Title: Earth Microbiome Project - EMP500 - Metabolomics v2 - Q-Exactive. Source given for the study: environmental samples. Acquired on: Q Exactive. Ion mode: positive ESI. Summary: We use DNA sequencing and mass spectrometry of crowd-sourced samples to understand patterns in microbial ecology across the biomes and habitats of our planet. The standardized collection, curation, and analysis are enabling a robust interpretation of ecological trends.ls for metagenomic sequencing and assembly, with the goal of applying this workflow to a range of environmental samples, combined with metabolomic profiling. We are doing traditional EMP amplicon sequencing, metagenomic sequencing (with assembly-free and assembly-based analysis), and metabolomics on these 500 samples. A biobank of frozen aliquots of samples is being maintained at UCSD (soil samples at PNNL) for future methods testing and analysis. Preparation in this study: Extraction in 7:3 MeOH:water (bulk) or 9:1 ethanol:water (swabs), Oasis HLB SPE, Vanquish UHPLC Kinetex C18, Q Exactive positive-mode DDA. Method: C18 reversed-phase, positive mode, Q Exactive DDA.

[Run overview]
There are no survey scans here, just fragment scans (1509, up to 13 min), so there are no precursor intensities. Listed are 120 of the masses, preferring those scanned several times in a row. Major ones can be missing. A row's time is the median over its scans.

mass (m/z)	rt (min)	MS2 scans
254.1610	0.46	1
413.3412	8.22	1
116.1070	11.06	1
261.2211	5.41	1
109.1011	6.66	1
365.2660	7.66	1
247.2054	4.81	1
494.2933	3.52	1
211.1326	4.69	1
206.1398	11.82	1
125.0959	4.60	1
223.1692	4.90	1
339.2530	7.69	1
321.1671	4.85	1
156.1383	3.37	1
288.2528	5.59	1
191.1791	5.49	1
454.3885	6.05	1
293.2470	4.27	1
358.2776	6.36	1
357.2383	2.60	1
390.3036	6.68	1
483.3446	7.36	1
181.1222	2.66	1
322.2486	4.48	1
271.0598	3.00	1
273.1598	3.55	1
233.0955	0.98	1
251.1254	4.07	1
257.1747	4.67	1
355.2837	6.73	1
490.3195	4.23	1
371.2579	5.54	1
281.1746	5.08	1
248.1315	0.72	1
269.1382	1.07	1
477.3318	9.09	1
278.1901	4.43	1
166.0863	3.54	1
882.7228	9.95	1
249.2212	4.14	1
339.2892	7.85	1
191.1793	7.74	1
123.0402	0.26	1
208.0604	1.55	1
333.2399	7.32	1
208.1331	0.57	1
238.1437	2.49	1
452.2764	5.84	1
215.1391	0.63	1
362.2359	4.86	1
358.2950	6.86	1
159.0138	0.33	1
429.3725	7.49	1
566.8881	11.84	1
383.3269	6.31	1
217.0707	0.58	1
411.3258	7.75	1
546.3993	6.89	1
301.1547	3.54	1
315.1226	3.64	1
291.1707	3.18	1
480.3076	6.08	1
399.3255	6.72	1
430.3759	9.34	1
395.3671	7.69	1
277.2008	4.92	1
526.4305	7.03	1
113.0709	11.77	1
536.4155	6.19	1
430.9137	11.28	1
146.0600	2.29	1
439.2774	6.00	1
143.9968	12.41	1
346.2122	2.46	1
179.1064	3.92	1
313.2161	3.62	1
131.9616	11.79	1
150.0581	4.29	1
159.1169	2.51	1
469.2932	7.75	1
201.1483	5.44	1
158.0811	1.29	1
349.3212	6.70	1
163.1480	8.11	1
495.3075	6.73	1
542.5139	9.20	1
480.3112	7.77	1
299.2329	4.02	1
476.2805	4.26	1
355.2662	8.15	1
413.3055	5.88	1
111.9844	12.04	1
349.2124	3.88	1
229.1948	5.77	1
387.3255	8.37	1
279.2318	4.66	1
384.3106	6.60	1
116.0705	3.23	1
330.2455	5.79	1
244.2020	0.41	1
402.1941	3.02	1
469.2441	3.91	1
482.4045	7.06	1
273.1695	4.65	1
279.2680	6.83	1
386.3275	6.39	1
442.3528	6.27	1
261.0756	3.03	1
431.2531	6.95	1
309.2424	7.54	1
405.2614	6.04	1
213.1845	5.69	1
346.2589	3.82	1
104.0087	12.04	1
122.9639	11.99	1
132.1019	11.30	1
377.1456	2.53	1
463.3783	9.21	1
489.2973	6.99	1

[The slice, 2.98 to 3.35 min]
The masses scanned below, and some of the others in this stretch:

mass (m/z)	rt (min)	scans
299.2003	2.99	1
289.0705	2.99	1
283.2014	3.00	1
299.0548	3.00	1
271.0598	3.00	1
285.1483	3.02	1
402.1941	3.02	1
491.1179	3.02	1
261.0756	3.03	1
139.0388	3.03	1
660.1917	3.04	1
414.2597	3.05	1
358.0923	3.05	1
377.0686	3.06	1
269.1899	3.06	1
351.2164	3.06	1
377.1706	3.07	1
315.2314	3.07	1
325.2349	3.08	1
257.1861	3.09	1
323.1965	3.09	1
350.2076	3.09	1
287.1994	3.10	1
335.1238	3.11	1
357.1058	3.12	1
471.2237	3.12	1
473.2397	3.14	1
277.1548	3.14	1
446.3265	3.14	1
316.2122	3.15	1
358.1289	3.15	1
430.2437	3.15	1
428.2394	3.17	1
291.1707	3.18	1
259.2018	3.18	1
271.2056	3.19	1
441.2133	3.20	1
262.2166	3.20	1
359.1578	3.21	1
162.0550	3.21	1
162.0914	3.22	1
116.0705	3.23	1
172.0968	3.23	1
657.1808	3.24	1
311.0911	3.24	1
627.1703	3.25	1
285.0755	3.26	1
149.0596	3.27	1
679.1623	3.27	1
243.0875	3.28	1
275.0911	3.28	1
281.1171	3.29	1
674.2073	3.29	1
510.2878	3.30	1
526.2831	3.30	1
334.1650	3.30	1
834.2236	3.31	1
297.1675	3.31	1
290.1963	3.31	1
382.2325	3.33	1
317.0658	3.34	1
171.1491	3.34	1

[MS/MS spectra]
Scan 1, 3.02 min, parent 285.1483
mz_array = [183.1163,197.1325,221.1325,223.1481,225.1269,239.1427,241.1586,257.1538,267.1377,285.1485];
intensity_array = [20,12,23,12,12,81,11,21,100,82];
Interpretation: Ion formula C18H21O3+; adduct and structure open. Estimated probability 1.00.
Peak formulas, by exact mass: 183.1163 C14H15+ | 197.1325 C15H17+ | 221.1325 C17H17+ | 223.1481 C17H19+ | 225.1269 C16H17O+ | 239.1427 C17H19O+ | 241.1586 C17H21O+ | 257.1538 C17H21O2+ | 267.1377 C18H19O2+ | 285.1485 precursor

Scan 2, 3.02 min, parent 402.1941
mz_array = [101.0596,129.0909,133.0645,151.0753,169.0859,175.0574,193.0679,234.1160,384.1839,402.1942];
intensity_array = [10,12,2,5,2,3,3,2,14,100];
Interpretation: C19H32NO6S+; most likely C19H31NO6S as [M+H]+. No structure assigned. Estimated probability 0.78.
Peak formulas, by exact mass: 101.0596 C5H9O2+ | 129.0909 C7H13O2+ | 133.0645 C9H9O+ | 151.0753 C9H11O2+ | 169.0859 C9H13O3+ | 175.0574 C11H11S+ | 193.0679 C11H13OS+ | 234.1160 C10H20NO3S+ | 384.1839 C19H30NO5S+ | 402.1942 precursor

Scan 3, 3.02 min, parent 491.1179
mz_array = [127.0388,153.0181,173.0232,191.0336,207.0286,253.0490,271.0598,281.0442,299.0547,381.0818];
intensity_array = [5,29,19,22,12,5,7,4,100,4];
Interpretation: Ion formula C23H23O12+; adduct and structure open. Estimated probability 0.97.
Peak formulas, by exact mass: 127.0388 C6H7O3+ | 153.0181 C7H5O4+ | 191.0336 C10H7O4+ | 207.0286 C10H7O5+ | 253.0490 C15H9O4+ | 271.0598 C15H11O5+ | 281.0442 C16H9O5+ | 299.0547 C16H11O6+ | 381.0818 C17H17O10+

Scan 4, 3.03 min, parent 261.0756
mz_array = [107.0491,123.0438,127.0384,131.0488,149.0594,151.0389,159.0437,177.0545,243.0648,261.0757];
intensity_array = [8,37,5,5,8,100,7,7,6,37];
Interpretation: C14H13O5+; most likely C14H12O5 as [M+H]+. No structure assigned. Estimated probability 0.96. Class: Stilbenes.
Structure candidates for C14H12O5 [M+H]+, most likely first: 2-[(E)-2-(3,4-dihydroxyphenyl)ethenyl]benzene-1,3,5-triol, Oc1cc(O)c(C=Cc2ccc(O)c(O)c2)c(O)c1, p=6% | 2-[(E)-2-(2,4-dihydroxyphenyl)ethenyl]benzene-1,3,5-triol, Oc1ccc(C=Cc2c(O)cc(O)cc2O)c(O)c1, p=5% | 2-[(E)-2-(3,5-dihydroxyphenyl)ethenyl]benzene-1,3,5-triol, Oc1cc(O)cc(C=Cc2c(O)cc(O)cc2O)c1 (in silico), p=3% | something else, p=86%
Peak formulas, by exact mass: 107.0491 C7H7O+ | 123.0438 C7H7O2+ | 127.0384 C6H7O3+ | 131.0488 C9H7O+ | 149.0594 C9H9O2+ | 151.0389 C8H7O3+ | 159.0437 C10H7O2+ | 177.0545 C10H9O3+ | 243.0648 C14H11O4+ | 261.0757 precursor

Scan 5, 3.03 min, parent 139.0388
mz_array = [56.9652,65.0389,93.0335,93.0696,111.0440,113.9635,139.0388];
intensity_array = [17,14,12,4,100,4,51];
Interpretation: [M+H]+ of C7H6O3; a weak lead is 3,4-Dihydroxybenzaldehyde, O=Cc1ccc(O)c(O)c1 or something close to it. Estimated probability 0.58.
Structure candidates for C7H6O3 [M+H]+, most likely first: 3,4-Dihydroxybenzaldehyde, O=Cc1ccc(O)c(O)c1, p=29% | 2,3-Dihydroxybenzaldehyde, O=Cc1cccc(O)c1O, p=6% | 2,5-Dihydroxybenzaldehyde, O=Cc1cc(O)ccc1O, p=4% | something else, p=61%
Peak formulas, by exact mass: 65.0389 C5H5+ | 93.0335 C6H5O+ | 111.0440 C6H7O2+ | 139.0388 precursor

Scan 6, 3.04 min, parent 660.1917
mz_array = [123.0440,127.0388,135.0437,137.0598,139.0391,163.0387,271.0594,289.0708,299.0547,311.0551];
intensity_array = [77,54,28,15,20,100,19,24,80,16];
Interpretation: C31H34NO15+; most likely C31H30O15 as [M+NH4]+. No structure assigned. Estimated probability 0.94.
Peak formulas, by exact mass: 123.0440 C7H7O2+ | 127.0388 C6H7O3+ | 135.0437 C8H7O2+ | 137.0598 C8H9O2+ | 139.0391 C7H7O3+ | 163.0387 C9H7O3+ | 271.0594 C15H11O5+ | 289.0708 C15H13O6+ | 299.0547 C16H11O6+ | 311.0551 C17H11O6+

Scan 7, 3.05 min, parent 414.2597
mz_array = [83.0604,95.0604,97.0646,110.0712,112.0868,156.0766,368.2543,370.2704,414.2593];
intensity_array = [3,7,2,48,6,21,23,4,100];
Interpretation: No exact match. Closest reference: a known compound, CCCCCC(CC)NC(Cc1cnc[nH]1)C(=O)O ([M+H]+ 268.2020), shifted by +146.0579 (+C6H10O4). Likely C20H35N3O6, observed as [M+H]+.
Peak formulas, by exact mass: 83.0604 C4H7N2+ | 95.0604 C5H7N2+ | 110.0712 C5H8N3+ | 112.0868 C5H10N3+ | 156.0766 C6H10N3O2+ | 368.2543 C19H34N3O4+ | 370.2704 C19H36N3O4+ | 414.2593 precursor

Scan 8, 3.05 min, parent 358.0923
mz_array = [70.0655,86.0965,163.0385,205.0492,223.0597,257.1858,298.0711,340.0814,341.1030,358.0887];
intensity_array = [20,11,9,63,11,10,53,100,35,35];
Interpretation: Precursor loses H2O to 340.0814, C2H4O2 to 298.0711. By mass alone: 86.0965 C5H12N+, 70.0655 C4H8N+. Ranked ion formulas (unconfirmed): C13H21NNaO7S+ 0.21. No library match.

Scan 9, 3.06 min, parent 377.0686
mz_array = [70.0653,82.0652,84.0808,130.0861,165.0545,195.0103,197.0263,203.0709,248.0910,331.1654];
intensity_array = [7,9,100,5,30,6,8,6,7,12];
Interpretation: By mass alone: 130.0861 C6H12NO2+, 84.0808 C5H10N+, 82.0652 C5H8N+, 70.0653 C4H8N+. No formula scored well. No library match.

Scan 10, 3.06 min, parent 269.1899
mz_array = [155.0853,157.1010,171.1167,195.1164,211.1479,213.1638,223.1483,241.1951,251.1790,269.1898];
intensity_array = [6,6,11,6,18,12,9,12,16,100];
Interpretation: Ion formula C19H25O+; adduct and structure open. Estimated probability 1.00.
Peak formulas, by exact mass: 155.0853 C12H11+ | 157.1010 C12H13+ | 171.1167 C13H15+ | 195.1164 C15H15+ | 211.1479 C16H19+ | 213.1638 C16H21+ | 223.1483 C17H19+ | 241.1951 C18H25+ | 251.1790 C19H23+ | 269.1898 precursor

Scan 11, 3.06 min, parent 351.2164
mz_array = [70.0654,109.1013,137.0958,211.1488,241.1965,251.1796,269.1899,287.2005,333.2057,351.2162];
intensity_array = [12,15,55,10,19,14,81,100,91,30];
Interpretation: Precursor ion composition C20H31O5+; no structure assigned.
Peak formulas, by exact mass: 109.1013 C8H13+ | 137.0958 C9H13O+ | 251.1796 C19H23+ | 269.1899 C19H25O+ | 287.2005 C19H27O2+ | 333.2057 C20H29O4+ | 351.2162 precursor

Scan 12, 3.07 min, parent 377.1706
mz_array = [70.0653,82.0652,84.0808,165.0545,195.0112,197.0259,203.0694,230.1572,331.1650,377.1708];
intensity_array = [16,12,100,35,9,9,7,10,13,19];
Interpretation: Tentative composition C19H25N2O6+. This ion alone may not settle the call. Estimated probability 0.57.
Peak formulas, by exact mass: 70.0653 C4H8N+ | 82.0652 C5H8N+ | 84.0808 C5H10N+ | 165.0545 C9H9O3+ | 203.0694 C12H11O3+ | 331.1650 C18H23N2O4+ | 377.1708 precursor

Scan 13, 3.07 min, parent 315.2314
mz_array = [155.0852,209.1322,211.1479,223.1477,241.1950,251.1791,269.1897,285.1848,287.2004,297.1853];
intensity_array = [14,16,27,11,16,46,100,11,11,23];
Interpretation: Ion formula C21H31O2+; adduct and structure open. Estimated probability 1.00. Class: Steroids and steroid derivatives.
Structure candidates, most likely first: 16-Dehydropregnenolone, CC(=O)C1=CCC2C3CC=C4CC(O)CCC4(C)C3CCC12C as [M+H]+, p=16% | 17alpha-hydroxypregnenolone, CC(=O)C1(O)CCC2C3CC=C4CC(O)CCC4(C)C3CCC21C as [M+H-H2O]+, p=6% | Tetrahydrocorticosterone, CC12CC(O)C3C(CCC4CC(O)CCC43C)C1CCC2C(=O)CO as [M+H-2H2O]+, p=5% | something else, p=73%
Peak formulas, by exact mass: 155.0852 C12H11+ | 211.1479 C16H19+ | 241.1950 C18H25+ | 251.1791 C19H23+ | 269.1897 C19H25O+ | 285.1848 C19H25O2+ | 287.2004 C19H27O2+

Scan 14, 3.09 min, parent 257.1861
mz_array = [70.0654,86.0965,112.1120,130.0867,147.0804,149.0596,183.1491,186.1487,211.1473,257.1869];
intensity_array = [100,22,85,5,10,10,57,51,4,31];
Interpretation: C13H25N2O3+; most likely C13H24N2O3 as [M+H]+. No structure assigned. Estimated probability 0.84.
Peak formulas, by exact mass: 70.0654 C4H8N+ | 86.0965 C5H12N+ | 112.1120 C7H14N+ | 130.0867 C6H12NO2+ | 147.0804 C10H11O+ | 183.1491 C10H19N2O+ | 186.1487 C10H20NO2+ | 257.1869 precursor

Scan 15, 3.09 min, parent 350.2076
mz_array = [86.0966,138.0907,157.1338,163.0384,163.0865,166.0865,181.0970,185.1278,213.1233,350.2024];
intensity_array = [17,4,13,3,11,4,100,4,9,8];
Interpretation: C18H28N3O4+; most likely C18H27N3O4 as [M+H]+. No structure assigned. A better scan would help confirm this. Estimated probability 0.82.
Structure candidates for C18H27N3O4 [M+H]+, most likely first: Ala-Ile-Phe, CCC(C)C(NC(=O)C(C)N)C(=O)NC(Cc1ccccc1)C(=O)O, p=7% | Leu-Ala-Phe, CC(C)CC(N)C(=O)NC(C)C(=O)NC(Cc1ccccc1)C(=O)O, p=4% | something else, p=89%
Peak formulas, by exact mass: 86.0966 C5H12N+ | 157.1338 C8H17N2O+ | 163.0865 C9H11N2O+ | 166.0865 C9H12NO2+ | 181.0970 C9H13N2O2+ | 185.1278 C9H17N2O2+ | 213.1233 C10H17N2O3+

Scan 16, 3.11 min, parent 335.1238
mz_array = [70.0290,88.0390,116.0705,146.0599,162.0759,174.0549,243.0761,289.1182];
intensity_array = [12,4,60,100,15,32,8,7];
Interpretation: C16H19N2O6+; most likely C16H18N2O6 as [M+H]+. No structure assigned. Estimated probability 0.97. Class: Carboxylic acids and derivatives.
Structure candidates for C16H18N2O6 [M+H]+, most likely first: CCOC(=O)CC(NC(=O)CC1C(=O)Nc2ccccc21)C(=O)O (in silico), p=15% | something else, p=85%
Peak formulas, by exact mass: 70.0290 C3H4NO+ | 116.0705 C5H10NO2+ | 146.0599 C9H8NO+ | 162.0759 C6H12NO4+ | 174.0549 C10H8NO2+ | 243.0761 C13H11N2O3+ | 289.1182 C15H17N2O4+

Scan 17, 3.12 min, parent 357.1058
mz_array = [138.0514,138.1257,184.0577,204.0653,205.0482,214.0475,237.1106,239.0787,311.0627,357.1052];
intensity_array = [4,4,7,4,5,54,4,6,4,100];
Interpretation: Comes out with scan 16, and together they fit one molecule, C16H18N2O6, as [M+H]+ there and [M+Na]+ here. So this ion is probably C16H18N2NaO6+.
Peak formulas, by exact mass: 184.0577 C6H11NNaO4+ | 204.0653 C11H10NO3+ | 214.0475 C10H9NNaO3+ | 239.0787 C12H12N2NaO2+ | 311.0627 C14H12N2NaO5+ | 357.1052 precursor

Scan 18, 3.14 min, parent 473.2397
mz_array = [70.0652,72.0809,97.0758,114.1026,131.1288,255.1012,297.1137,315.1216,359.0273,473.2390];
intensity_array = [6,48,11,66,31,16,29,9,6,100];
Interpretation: C24H33N4O6+; most likely C24H32N4O6 as [M+H]+. No structure assigned. Estimated probability 0.92.
Peak formulas, by exact mass: 70.0652 C4H8N+ | 72.0809 C4H10N+ | 97.0758 C5H9N2+ | 114.1026 C5H12N3+ | 131.1288 C5H15N4+ | 255.1012 C16H15O3+ | 297.1137 C21H15NO+• | 473.2390 precursor

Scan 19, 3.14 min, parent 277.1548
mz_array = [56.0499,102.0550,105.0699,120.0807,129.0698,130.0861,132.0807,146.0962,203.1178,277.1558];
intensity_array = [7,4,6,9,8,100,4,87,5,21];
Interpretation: Tentative composition C15H21N2O3+. Estimated probability 0.60.
Structure candidates for C15H20N2O3 [M+H]+, most likely first: ethyl 2-[(3R)-3-benzyl-2-oxopiperazin-1-yl]acetate, CCOC(=O)CN1CCNC(Cc2ccccc2)C1=O, p=13% | CCOC(=O)CN1CC2CC(C1)c1cccc(=O)n1C2, p=5% | something else, p=82%
Peak formulas, by exact mass: 56.0499 C3H6N+ | 102.0550 C4H8NO2+ | 105.0699 C8H9+ | 120.0807 C8H10N+ | 129.0698 C10H9+ | 130.0861 C6H12NO2+ | 146.0962 C10H12N+ | 203.1178 C12H15N2O+ | 277.1558 precursor

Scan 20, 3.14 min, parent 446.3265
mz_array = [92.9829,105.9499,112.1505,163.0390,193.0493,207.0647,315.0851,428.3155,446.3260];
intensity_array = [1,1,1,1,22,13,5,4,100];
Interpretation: Tentative composition C27H44NO4+. Estimated probability 0.61.
Peak formulas, by exact mass: 163.0390 C9H7O3+ | 193.0493 C10H9O4+ | 207.0647 C11H11O4+ | 428.3155 C27H42NO3+ | 446.3260 precursor

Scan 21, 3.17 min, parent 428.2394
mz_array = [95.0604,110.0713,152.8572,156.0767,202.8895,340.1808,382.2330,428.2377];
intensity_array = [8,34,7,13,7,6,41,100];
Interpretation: Precursor loses CH2O2 to 382.2330. Ranked ion formulas (unconfirmed): C20H34N3O7+ 0.74. If right, neutral C20H33N3O7, [M+H]+. Under C20H34N3O7+: assigned ions: 382.2330 C19H32N3O5+, 156.0767 C6H10N3O2+, 110.0713 C5H8N3+, 95.0604 C5H7N2+. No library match.

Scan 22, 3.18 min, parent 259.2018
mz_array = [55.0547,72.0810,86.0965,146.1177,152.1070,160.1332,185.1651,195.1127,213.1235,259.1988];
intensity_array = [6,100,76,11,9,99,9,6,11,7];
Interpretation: C13H27N2O3+; most likely C13H26N2O3 as [M+H]+. No structure assigned. Estimated probability 0.99. Class: Carboxylic acids and derivatives.
Structure candidates for C13H26N2O3 [M+H]+, most likely first: CCOC(=O)C(NC(=O)C(N)C(C)C)C(C)CC (in silico), p=13% | something else, p=87%
Peak formulas, by exact mass: 55.0547 C4H7+ | 72.0810 C4H10N+ | 86.0965 C5H12N+ | 146.1177 C7H16NO2+ | 160.1332 C8H18NO2+ | 185.1651 C10H21N2O+ | 259.1988 precursor

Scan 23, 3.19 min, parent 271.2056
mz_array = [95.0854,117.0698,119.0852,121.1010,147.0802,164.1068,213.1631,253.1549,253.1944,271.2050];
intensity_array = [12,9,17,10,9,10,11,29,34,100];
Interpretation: Ion formula C19H27O+; adduct and structure open. Estimated probability 1.00.
Peak formulas, by exact mass: 95.0854 C7H11+ | 117.0698 C9H9+ | 119.0852 C9H11+ | 147.0802 C10H11O+ | 213.1631 C16H21+ | 253.1944 C19H25+ | 271.2050 precursor

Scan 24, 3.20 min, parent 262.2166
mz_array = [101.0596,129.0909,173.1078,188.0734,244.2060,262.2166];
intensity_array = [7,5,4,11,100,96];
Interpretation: Precursor loses H2O to 244.2060. Ranked ion formulas (unconfirmed): C17H28NO+ 0.73. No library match.

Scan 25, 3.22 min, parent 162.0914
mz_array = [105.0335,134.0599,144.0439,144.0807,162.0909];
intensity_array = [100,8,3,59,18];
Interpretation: Ion formula C10H12NO+; adduct and structure open. Estimated probability 0.99.
Structure candidates for C10H11NO [M+H]+, most likely first: N-cyclopropylbenzamide, O=C(NC1CC1)c1ccccc1, p=10% | something else, p=90%
Peak formulas, by exact mass: 105.0335 C7H5O+ | 134.0599 C8H8NO+ | 144.0807 C10H10N+ | 162.0909 precursor

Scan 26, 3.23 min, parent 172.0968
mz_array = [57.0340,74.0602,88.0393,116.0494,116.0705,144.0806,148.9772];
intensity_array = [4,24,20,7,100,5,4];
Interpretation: Ion formula C8H14NO3+; adduct and structure open. Estimated probability 0.95.
Peak formulas, by exact mass: 57.0340 C3H5O+ | 74.0602 C3H8NO+ | 88.0393 C3H6NO2+ | 116.0705 C5H10NO2+

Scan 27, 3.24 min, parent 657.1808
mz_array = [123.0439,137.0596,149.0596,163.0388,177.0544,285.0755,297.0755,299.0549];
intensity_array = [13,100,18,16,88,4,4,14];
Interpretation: Ion formula C32H33O15+; adduct and structure open. Estimated probability 0.96.
Peak formulas, by exact mass: 123.0439 C7H7O2+ | 137.0596 C8H9O2+ | 149.0596 C9H9O2+ | 163.0388 C9H7O3+ | 177.0544 C10H9O3+ | 285.0755 C16H13O5+ | 299.0549 C16H11O6+

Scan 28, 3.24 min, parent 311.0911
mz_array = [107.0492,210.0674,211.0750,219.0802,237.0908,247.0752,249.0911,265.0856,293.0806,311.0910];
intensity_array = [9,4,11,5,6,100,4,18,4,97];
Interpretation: Ion formula C18H15O5+; adduct and structure open. Estimated probability 1.00.
Peak formulas, by exact mass: 107.0492 C7H7O+ | 211.0750 C14H11O2+ | 219.0802 C16H11O+ | 237.0908 C16H13O2+ | 247.0752 C17H11O2+ | 249.0911 C17H13O2+ | 265.0856 C17H13O3+ | 293.0806 C18H13O4+ | 311.0910 precursor

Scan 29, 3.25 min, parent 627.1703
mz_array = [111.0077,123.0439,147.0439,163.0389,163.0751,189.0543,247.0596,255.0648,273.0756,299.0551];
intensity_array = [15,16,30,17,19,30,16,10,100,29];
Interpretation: Tentative composition C31H31O14+. Estimated probability 0.74.
Peak formulas, by exact mass: 111.0077 C5H3O3+ | 123.0439 C7H7O2+ | 147.0439 C9H7O2+ | 163.0389 C9H7O3+ | 163.0751 C10H11O2+ | 189.0543 C11H9O3+ | 247.0596 C13H11O5+ | 255.0648 C15H11O4+ | 273.0756 C15H13O5+ | 299.0551 C16H11O6+

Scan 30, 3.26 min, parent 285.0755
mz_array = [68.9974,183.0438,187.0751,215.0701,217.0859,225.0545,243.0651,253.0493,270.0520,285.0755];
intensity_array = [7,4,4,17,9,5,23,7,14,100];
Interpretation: C16H13O5+; most likely C16H12O5 as [M+H]+. No structure assigned. Estimated probability 0.88.
Peak formulas, by exact mass: 68.9974 C3HO2+ | 183.0438 C12H7O2+ | 187.0751 C12H11O2+ | 215.0701 C13H11O3+ | 225.0545 C14H9O3+ | 243.0651 C14H11O4+ | 253.0493 C15H9O4+ | 270.0520 C15H10O5+• | 285.0755 precursor

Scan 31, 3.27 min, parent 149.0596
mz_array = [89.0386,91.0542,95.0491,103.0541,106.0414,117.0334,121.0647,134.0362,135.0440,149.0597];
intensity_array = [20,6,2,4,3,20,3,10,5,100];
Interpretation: Ion formula C9H9O2+; adduct and structure open. Estimated probability 1.00.
Peak formulas, by exact mass: 89.0386 C7H5+ | 91.0542 C7H7+ | 95.0491 C6H7O+ | 103.0541 C8H7+ | 106.0414 C7H6O+• | 117.0334 C8H5O+ | 121.0647 C8H9O+ | 134.0362 C8H6O2+• | 135.0440 C8H7O2+ | 149.0597 precursor

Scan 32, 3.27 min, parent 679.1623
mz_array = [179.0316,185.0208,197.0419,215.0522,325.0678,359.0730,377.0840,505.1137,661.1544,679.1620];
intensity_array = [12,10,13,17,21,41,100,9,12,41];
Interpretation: Tentative composition C32H32NaO15+. Estimated probability 0.86.
Peak formulas, by exact mass: 179.0316 C7H8NaO4+ | 185.0208 C9H6NaO3+ | 197.0419 C7H10NaO5+ | 215.0522 C7H12NaO6+ | 325.0678 C16H14NaO6+ | 359.0730 C16H16NaO8+ | 377.0840 C16H18NaO9+ | 505.1137 C27H21O10+ | 661.1544 C32H30NaO14+ | 679.1620 precursor

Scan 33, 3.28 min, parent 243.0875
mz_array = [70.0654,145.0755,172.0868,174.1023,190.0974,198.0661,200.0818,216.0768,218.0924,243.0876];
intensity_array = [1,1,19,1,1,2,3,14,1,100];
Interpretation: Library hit: lumichrome; C12H10N4O2; [M+H]+; c12cc(C)c(C)cc1nc1c(O)nc(O)nc1n2. (Organoheterocyclic compounds / Pteridines and derivatives).
Peak formulas, by exact mass: 172.0868 C10H10N3+ | 198.0661 C11H8N3O+ | 200.0818 C11H10N3O+ | 216.0768 C11H10N3O2+ | 243.0876 precursor

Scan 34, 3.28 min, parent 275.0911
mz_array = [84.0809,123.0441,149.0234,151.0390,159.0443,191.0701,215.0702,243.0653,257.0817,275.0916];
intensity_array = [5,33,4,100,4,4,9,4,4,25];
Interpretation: C15H15O5+; most likely C15H14O5 as [M+H]+. No structure assigned. Estimated probability 0.70.
Peak formulas, by exact mass: 123.0441 C7H7O2+ | 151.0390 C8H7O3+ | 215.0702 C13H11O3+ | 243.0653 C14H11O4+ | 275.0916 precursor

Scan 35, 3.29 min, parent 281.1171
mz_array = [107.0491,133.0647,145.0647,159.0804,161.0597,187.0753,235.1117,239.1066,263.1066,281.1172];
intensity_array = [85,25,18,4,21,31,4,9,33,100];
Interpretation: Ion formula C18H17O3+; adduct and structure open. Estimated probability 1.00.
Peak formulas, by exact mass: 107.0491 C7H7O+ | 133.0647 C9H9O+ | 145.0647 C10H9O+ | 159.0804 C11H11O+ | 161.0597 C10H9O2+ | 187.0753 C12H11O2+ | 235.1117 C17H15O+ | 239.1066 C16H15O2+ | 263.1066 C18H15O2+ | 281.1172 precursor

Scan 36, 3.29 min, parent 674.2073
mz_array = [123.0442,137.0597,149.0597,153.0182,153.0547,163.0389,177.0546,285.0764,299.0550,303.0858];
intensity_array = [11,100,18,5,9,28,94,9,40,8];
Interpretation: C32H36NO15+; most likely C32H32O15 as [M+NH4]+. No structure assigned. Estimated probability 0.94.
Peak formulas, by exact mass: 123.0442 C7H7O2+ | 137.0597 C8H9O2+ | 149.0597 C9H9O2+ | 153.0182 C7H5O4+ | 153.0547 C8H9O3+ | 163.0389 C9H7O3+ | 177.0546 C10H9O3+ | 285.0764 C16H13O5+ | 299.0550 C16H11O6+ | 303.0858 C16H15O6+

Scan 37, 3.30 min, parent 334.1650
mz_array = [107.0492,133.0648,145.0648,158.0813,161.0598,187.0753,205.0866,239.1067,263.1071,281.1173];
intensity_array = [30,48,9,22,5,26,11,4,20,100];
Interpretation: Ion formula C18H24NO5+; adduct and structure open. Estimated probability 1.00.
Peak formulas, by exact mass: 107.0492 C7H7O+ | 133.0648 C9H9O+ | 145.0648 C10H9O+ | 158.0813 C7H12NO3+ | 161.0598 C10H9O2+ | 187.0753 C12H11O2+ | 205.0866 C12H13O3+ | 263.1071 C18H15O2+ | 281.1173 C18H17O3+

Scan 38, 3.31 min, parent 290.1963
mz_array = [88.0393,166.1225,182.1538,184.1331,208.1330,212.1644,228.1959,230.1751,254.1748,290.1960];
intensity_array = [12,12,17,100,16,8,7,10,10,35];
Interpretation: C14H28NO5+; most likely C14H27NO5 as [M+H]+. No structure assigned. Estimated probability 0.99.
Peak formulas, by exact mass: 88.0393 C3H6NO2+ | 182.1538 C11H20NO+ | 184.1331 C10H18NO2+ | 208.1330 C12H18NO2+ | 212.1644 C12H22NO2+ | 228.1959 C13H26NO2+ | 230.1751 C12H24NO3+ | 254.1748 C14H24NO3+ | 290.1960 precursor

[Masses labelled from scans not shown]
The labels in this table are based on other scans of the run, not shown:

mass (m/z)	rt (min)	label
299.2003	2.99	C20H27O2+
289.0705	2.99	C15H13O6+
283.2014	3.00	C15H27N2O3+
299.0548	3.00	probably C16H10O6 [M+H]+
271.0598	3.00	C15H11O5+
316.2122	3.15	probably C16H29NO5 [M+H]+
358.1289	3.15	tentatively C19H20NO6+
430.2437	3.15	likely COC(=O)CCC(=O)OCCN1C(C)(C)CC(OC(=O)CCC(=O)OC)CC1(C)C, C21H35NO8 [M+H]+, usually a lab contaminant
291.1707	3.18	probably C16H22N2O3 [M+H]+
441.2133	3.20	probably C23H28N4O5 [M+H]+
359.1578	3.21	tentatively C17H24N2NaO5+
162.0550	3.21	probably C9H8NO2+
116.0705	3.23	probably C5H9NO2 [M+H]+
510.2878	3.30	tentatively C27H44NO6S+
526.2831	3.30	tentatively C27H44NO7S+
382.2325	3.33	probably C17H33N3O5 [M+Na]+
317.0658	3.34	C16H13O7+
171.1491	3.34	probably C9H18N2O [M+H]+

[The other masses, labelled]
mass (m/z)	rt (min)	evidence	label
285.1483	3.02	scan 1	C18H21O3+
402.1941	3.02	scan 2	probably C19H31NO6S [M+H]+
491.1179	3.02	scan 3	C23H23O12+
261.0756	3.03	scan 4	probably C14H12O5 [M+H]+
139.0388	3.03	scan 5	tentatively 3,4-Dihydroxybenzaldehyde or an isomer, C7H6O3 [M+H]+
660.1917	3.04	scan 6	probably C31H30O15 [M+NH4]+
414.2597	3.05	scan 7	probably C20H35N3O6 [M+H]+
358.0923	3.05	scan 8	not assigned
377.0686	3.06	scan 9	not assigned
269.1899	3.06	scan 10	C19H25O+
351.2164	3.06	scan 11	C20H31O5+
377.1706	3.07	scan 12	tentatively C19H25N2O6+
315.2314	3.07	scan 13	C21H31O2+
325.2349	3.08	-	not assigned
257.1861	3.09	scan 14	probably C13H24N2O3 [M+H]+
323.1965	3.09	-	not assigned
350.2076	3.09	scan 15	probably C18H27N3O4 [M+H]+
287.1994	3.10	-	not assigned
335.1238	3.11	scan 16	probably C16H18N2O6 [M+H]+
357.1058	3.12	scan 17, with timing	probably [M+Na]+ of the molecule that gives 335.1238 (C16H18N2O6)
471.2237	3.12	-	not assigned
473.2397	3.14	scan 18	probably C24H32N4O6 [M+H]+
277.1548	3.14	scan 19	tentatively C15H21N2O3+
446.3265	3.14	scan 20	tentatively C27H44NO4+
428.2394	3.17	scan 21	not assigned
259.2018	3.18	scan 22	probably C13H26N2O3 [M+H]+
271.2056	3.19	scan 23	C19H27O+
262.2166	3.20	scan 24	not assigned
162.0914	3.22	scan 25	C10H12NO+
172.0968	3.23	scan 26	C8H14NO3+
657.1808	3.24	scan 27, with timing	probably [M+H]+ of the molecule that gives 674.2073 (C32H32O15)
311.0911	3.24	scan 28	C18H15O5+
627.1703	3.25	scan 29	tentatively C31H31O14+
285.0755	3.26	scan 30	probably C16H12O5 [M+H]+
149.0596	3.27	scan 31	C9H9O2+
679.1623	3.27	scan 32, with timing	probably [M+Na]+ of the molecule that gives 674.2073 (C32H32O15)
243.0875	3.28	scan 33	putatively lumichrome, C12H10N4O2 [M+H]+
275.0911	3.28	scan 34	probably C15H14O5 [M+H]+
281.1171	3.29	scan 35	C18H17O3+
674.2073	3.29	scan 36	probably C32H32O15 [M+NH4]+
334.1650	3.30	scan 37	C18H24NO5+
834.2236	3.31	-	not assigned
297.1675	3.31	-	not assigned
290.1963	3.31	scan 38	probably C14H27NO5 [M+H]+

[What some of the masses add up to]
- At 3.11 min, 2 masses probably come from one molecule, C16H18N2O6: 335.1238 [M+H]+ and 357.1058 [M+Na]+.
- At 3.29 min, 3 masses probably come from one molecule, C32H32O15: 674.2073 [M+NH4]+, 657.1808 [M+H]+ and 679.1623 [M+Na]+.